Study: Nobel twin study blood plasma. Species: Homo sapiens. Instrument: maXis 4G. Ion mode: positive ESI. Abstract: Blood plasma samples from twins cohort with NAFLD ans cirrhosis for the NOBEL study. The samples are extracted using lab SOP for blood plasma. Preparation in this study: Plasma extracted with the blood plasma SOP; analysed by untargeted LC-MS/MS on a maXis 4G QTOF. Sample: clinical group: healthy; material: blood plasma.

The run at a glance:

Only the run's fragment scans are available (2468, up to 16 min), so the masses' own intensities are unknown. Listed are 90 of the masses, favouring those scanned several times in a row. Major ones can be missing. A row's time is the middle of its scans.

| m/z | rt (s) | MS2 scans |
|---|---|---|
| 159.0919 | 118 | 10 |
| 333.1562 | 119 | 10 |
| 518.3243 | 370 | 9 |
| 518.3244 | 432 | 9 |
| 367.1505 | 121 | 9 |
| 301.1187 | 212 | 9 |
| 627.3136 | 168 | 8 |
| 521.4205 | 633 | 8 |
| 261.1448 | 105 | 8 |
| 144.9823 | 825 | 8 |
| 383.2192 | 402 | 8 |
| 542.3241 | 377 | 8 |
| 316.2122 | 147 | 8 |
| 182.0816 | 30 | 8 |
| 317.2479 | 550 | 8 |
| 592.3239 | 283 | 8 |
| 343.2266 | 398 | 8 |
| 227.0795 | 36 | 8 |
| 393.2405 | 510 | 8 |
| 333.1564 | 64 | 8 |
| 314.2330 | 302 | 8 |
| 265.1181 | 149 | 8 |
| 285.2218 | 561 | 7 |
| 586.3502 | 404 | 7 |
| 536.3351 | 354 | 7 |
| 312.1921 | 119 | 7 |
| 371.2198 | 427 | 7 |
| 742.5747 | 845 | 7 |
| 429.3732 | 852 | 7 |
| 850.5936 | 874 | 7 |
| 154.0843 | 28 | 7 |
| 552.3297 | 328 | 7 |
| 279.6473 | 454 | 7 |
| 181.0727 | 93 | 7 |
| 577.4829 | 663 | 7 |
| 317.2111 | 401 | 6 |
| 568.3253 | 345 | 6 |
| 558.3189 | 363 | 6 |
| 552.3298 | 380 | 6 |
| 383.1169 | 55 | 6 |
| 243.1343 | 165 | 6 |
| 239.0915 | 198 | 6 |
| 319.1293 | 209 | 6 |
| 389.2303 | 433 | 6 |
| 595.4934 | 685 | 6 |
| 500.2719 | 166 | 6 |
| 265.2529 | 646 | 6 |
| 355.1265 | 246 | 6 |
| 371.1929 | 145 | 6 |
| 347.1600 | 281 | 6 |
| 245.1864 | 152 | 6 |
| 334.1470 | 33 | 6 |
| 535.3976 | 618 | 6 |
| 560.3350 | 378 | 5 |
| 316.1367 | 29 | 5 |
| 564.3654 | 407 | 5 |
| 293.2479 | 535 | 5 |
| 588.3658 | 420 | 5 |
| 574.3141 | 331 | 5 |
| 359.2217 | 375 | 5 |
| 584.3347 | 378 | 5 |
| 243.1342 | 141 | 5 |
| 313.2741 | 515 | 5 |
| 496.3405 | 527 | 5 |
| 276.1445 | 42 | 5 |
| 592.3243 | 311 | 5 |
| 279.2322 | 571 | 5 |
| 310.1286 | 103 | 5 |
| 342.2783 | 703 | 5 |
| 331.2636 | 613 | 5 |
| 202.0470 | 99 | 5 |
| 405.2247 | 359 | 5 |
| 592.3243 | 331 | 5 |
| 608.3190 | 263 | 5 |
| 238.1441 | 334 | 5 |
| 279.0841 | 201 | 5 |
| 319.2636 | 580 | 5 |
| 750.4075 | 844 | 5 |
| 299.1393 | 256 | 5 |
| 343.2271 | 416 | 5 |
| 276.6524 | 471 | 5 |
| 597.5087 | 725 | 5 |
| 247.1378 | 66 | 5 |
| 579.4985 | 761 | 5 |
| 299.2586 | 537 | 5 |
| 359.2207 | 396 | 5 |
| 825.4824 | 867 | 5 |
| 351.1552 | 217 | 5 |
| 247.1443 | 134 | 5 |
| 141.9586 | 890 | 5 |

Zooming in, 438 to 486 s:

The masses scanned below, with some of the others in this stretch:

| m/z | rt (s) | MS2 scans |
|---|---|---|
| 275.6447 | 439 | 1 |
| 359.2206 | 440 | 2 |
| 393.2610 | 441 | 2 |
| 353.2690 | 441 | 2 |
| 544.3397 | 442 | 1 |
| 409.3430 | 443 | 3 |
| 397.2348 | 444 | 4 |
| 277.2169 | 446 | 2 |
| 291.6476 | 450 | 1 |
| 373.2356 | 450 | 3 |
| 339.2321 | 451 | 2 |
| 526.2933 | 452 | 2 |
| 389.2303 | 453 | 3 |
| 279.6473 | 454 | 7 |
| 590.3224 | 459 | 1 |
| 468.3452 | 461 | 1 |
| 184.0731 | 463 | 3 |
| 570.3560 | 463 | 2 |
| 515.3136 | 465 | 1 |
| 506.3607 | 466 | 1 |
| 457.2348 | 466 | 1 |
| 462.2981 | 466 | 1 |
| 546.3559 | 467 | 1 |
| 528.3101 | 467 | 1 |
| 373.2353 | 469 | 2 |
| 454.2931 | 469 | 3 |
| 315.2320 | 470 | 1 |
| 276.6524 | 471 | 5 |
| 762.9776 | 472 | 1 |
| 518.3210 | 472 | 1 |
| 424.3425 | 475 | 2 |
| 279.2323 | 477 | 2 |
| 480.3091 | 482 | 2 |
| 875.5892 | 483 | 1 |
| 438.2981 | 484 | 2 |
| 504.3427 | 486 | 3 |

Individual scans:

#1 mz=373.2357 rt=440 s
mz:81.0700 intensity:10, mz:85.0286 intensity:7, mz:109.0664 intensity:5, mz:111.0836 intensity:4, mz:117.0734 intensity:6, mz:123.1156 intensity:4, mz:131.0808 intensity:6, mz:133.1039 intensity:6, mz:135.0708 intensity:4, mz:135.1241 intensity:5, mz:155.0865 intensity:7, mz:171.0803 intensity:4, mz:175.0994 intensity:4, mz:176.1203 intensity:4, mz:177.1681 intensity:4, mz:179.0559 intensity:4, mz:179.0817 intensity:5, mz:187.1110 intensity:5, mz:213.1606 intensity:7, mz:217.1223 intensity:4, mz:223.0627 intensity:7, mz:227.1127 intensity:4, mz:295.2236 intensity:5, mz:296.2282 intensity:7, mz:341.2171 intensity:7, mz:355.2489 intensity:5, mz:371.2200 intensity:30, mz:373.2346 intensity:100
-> Best ion formula, uncertain: C21H34NaO4+.

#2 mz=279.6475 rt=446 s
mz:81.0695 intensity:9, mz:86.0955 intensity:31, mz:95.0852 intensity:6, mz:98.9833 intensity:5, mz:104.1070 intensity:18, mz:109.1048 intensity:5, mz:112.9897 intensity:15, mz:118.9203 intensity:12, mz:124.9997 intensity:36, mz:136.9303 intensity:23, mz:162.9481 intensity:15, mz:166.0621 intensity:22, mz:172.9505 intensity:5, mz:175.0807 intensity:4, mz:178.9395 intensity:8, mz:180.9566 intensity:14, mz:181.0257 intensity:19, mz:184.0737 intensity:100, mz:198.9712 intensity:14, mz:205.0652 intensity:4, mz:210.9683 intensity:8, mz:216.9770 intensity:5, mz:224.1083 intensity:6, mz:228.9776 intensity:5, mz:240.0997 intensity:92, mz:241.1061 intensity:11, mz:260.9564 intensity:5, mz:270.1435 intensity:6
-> No confident match or formula.

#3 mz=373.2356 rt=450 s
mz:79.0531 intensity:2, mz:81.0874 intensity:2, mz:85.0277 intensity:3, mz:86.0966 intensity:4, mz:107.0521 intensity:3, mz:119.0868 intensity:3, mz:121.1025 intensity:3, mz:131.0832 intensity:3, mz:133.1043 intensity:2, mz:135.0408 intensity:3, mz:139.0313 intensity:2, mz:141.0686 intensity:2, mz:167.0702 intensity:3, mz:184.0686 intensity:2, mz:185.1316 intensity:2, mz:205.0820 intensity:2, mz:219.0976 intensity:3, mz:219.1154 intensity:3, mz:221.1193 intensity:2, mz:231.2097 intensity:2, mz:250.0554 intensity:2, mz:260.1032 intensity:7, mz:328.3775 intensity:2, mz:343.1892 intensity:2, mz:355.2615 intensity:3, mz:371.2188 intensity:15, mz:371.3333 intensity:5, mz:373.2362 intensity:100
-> Fragments with one fitting formula: 86.0966 C5H12N+. Often a marker: 86.0966 (leucine or isoleucine immonium); isomers are possible.

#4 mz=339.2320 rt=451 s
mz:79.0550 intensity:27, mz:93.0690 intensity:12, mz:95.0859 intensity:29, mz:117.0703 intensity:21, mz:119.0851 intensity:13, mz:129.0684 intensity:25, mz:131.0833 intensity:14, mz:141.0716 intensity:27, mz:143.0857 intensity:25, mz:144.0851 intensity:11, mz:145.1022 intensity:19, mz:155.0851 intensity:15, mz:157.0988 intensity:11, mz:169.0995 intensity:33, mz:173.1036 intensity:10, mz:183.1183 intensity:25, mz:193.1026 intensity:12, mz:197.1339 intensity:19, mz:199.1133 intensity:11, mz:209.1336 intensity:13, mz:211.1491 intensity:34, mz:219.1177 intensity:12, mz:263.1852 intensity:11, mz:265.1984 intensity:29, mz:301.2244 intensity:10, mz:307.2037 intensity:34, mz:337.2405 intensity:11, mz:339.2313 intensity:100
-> Best ion formula, uncertain: C23H31O2+.

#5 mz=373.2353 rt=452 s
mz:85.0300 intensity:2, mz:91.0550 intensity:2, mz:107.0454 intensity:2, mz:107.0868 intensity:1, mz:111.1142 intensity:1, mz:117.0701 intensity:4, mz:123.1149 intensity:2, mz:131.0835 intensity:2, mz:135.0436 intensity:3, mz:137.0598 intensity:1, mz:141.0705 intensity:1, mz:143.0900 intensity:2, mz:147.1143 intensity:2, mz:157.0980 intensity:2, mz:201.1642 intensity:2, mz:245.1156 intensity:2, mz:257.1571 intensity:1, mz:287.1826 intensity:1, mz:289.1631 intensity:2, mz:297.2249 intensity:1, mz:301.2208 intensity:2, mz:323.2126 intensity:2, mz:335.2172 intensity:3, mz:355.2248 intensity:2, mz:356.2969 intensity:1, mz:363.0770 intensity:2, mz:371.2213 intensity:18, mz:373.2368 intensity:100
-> Composition C21H34NaO4+; not identified further.

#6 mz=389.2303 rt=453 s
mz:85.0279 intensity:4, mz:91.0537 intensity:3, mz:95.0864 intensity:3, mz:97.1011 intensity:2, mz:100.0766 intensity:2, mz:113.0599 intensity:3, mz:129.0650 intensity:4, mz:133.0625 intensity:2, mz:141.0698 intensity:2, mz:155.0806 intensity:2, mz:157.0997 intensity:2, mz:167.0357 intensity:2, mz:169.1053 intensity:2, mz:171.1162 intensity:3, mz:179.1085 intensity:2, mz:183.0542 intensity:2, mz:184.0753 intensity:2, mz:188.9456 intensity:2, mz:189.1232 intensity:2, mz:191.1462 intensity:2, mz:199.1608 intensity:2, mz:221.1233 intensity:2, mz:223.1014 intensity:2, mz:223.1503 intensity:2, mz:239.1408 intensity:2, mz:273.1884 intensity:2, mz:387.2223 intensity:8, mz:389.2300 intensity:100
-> Best ion formula, uncertain: C21H34NaO5+. This scan alone may not settle the call.

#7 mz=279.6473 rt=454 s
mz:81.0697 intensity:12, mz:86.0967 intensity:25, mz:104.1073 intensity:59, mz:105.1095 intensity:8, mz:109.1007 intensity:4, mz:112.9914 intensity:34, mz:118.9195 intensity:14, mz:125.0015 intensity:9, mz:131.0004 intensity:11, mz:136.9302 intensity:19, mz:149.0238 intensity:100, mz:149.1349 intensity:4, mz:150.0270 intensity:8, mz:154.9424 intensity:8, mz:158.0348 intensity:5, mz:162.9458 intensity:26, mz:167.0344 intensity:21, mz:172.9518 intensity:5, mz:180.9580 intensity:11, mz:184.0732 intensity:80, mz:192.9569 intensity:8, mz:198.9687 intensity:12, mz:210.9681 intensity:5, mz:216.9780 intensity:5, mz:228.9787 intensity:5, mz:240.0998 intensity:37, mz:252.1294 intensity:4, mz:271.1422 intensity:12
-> No annotation.

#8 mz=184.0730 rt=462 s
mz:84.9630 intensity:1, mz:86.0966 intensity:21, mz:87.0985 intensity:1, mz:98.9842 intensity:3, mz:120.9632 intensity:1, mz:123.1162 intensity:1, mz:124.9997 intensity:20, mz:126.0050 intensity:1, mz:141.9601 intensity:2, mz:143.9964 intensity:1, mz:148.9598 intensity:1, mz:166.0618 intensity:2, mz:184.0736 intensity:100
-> Composition C5H15NO4P+; not identified further. Possibly formed in the source. Estimated probability 1.00.
Fragment ions:
- 184.0736 C5H15NO4P+ precursor
- 124.9997 C2H6O4P+
- 98.9842 H4O4P+
- 86.0966 C5H12N+

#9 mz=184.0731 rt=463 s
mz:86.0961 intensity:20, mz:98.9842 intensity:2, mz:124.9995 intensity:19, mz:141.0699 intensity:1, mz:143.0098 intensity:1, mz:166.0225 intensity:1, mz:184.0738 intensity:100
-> Composition C5H15NO4P+; not identified further. Possibly formed in the source. Estimated probability 1.00.
Fragment ions:
- 184.0738 C5H15NO4P+ precursor
- 124.9995 C2H6O4P+
- 98.9842 H4O4P+
- 86.0961 C5H12N+

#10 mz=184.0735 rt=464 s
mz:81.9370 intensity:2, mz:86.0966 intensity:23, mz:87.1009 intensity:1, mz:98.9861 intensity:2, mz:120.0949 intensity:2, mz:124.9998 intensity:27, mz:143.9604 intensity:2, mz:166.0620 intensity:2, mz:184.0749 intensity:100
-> Composition C5H15NO4P+; not identified further. Possibly formed in the source. Estimated probability 1.00.
Fragment ions:
- 184.0749 C5H15NO4P+ precursor
- 166.0620 C5H13NO3P+
- 124.9998 C2H6O4P+
- 86.0966 C5H12N+

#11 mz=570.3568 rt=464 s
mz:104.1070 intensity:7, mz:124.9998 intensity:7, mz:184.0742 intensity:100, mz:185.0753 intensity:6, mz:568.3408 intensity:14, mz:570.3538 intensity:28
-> LPC 22:5, C30H52NO7P, [M+H]+; lysophosphatidylcholine by its class-specific fragments. The chain is known only by its carbons and double bonds.
Fragment ions:
- 570.3538 C30H53NO7P+ precursor
- 184.0742 C5H15NO4P+
- 124.9998 C2H6O4P+
- 104.1070 C5H14NO+

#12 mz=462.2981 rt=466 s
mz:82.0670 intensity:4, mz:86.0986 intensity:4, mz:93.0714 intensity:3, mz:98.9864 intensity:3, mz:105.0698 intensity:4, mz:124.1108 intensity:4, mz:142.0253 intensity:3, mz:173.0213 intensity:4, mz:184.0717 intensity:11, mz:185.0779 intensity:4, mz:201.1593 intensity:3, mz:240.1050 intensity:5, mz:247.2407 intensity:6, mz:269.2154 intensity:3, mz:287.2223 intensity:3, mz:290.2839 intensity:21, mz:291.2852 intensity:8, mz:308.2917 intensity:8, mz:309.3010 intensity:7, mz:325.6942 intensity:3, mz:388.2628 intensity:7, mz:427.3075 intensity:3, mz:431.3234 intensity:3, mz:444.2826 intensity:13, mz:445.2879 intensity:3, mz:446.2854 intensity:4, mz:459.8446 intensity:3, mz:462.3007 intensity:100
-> Tentatively the lipid LPE O-18:3 (C23H44NO6P, [M+H]+).

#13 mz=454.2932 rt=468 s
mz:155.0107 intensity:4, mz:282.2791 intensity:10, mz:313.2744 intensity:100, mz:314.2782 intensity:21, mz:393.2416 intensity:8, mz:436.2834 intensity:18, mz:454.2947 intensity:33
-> LPE 16:0, C21H44NO7P, [M+H]+; lysophosphatidylethanolamine by its class-specific fragments.
Fragment ions:
- 454.2947 C21H45NO7P+ precursor
- 436.2834 C21H43NO6P+
- 393.2416 C19H38O6P+
- 313.2744 C19H37O3+
- 282.2791 C18H36NO+
- 155.0107 C3H8O5P+

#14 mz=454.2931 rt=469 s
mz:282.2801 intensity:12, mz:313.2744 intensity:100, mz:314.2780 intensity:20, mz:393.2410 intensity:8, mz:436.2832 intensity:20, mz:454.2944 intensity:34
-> [M+H]+ of LPE 16:0, C21H44NO7P (rule-based lipid annotation).
Fragment ions:
- 454.2944 C21H45NO7P+ precursor
- 436.2832 C21H43NO6P+
- 393.2410 C19H38O6P+
- 313.2744 C19H37O3+
- 282.2801 C18H36NO+

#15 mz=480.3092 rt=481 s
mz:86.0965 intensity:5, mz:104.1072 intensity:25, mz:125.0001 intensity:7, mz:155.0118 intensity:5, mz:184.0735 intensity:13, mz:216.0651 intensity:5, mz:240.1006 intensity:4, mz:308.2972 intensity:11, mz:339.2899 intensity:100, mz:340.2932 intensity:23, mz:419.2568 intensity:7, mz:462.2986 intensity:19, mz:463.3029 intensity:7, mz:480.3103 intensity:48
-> Composition C23H47NO7P+; not identified further. Estimated probability 1.00. Likely class: Glycerophospholipids.
Fragment ions:
- 480.3103 C23H47NO7P+ precursor
- 462.2986 C23H45NO6P+
- 419.2568 C21H40O6P+
- 339.2899 C21H39O3+
- 240.1006 C8H19NO5P+
- 184.0735 C5H15NO4P+
- 125.0001 C2H6O4P+
- 104.1072 C5H14NO+
- 86.0965 C5H12N+

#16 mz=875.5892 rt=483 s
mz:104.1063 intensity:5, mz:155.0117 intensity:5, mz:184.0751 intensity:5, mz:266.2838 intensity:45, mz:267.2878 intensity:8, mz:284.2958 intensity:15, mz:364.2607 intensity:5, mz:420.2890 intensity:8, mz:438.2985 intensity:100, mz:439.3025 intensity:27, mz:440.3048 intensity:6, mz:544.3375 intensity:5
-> Best ion formula, uncertain: C42H89N2O12P2+. Estimated probability 0.58.
Fragment ions:
- 438.2985 C21H45NO6P+
- 364.2607 C18H39NO4P+
- 284.2958 C18H38NO+
- 266.2838 C18H36N+
- 184.0751 C12H10NO+
- 104.1063 C5H14NO+

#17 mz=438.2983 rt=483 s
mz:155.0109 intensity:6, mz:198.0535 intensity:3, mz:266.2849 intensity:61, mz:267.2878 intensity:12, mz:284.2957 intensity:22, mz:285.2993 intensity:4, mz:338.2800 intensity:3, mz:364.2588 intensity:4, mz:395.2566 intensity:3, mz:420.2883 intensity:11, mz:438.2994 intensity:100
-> Level 3: C21H44NO6P | [M+H]+ | LPE O-16:1 or isomer. Class: ether lysophosphatidylethanolamine.
Fragment ions:
- 438.2994 C21H45NO6P+ precursor
- 420.2883 C21H43NO5P+
- 284.2957 C18H38NO+
- 266.2849 C18H36N+
- 198.0535 C5H13NO5P+
- 155.0109 C3H8O5P+

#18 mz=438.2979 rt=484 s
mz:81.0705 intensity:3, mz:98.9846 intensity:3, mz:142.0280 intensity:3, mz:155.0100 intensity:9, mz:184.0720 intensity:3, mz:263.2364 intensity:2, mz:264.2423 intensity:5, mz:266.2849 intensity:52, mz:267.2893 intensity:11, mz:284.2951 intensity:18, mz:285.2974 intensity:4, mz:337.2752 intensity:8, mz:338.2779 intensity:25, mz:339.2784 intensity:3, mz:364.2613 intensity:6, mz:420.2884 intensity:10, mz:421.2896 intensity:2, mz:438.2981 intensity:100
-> Composition C21H45NO6P+; not identified further. Estimated probability 0.99.
Fragment ions:
- 438.2981 C21H45NO6P+ precursor
- 420.2884 C21H43NO5P+
- 364.2613 C18H39NO4P+
- 284.2951 C18H38NO+
- 266.2849 C18H36N+
- 263.2364 C18H31O+
- 155.0100 C3H8O5P+
- 98.9846 H4O4P+
- 81.0705 C6H9+

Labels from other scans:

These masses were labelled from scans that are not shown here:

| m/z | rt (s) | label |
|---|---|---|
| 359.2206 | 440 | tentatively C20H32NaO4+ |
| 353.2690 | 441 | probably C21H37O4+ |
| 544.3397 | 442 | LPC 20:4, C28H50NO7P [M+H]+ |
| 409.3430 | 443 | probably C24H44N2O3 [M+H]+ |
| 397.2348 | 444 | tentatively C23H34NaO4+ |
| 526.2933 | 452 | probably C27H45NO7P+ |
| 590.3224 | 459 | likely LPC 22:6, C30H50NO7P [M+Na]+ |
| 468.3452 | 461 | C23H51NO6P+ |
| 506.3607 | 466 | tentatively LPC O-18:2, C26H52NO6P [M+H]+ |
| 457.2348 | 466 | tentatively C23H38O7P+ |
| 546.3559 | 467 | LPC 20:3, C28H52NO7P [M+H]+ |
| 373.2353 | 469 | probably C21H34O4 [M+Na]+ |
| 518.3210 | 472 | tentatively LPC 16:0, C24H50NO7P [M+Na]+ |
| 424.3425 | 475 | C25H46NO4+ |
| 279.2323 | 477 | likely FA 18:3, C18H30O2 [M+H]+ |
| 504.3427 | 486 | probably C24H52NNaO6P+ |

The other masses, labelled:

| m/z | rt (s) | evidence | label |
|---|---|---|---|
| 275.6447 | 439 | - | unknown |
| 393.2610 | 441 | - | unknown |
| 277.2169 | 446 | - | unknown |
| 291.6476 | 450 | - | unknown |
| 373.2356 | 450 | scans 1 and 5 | tentatively C21H34NaO4+ |
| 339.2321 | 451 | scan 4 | tentatively C23H31O2+ |
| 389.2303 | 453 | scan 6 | tentatively C21H34NaO5+ |
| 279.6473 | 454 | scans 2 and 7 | unknown |
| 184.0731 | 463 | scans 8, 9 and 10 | C5H15NO4P+ |
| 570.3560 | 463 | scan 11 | LPC 22:5, C30H52NO7P [M+H]+ |
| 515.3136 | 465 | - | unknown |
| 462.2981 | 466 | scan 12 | tentatively LPE O-18:3, C23H44NO6P [M+H]+ |
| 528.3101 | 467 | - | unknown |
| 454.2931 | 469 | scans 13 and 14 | LPE 16:0, C21H44NO7P [M+H]+ |
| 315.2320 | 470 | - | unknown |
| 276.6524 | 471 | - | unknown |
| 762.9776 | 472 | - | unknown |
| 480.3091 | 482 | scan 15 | C23H47NO7P+ |
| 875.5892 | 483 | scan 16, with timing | probably [2M+H]+ of the molecule that gives 438.2981 (tentatively LPE O-16:1 or an isomer) |
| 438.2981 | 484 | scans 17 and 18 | tentatively LPE O-16:1 or an isomer, C21H44NO6P [M+H]+ |

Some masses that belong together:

- At 484 s, 2 masses probably come from one molecule, tentatively LPE O-16:1 or an isomer (C21H44NO6P): 438.2981 [M+H]+ and 875.5892 [2M+H]+.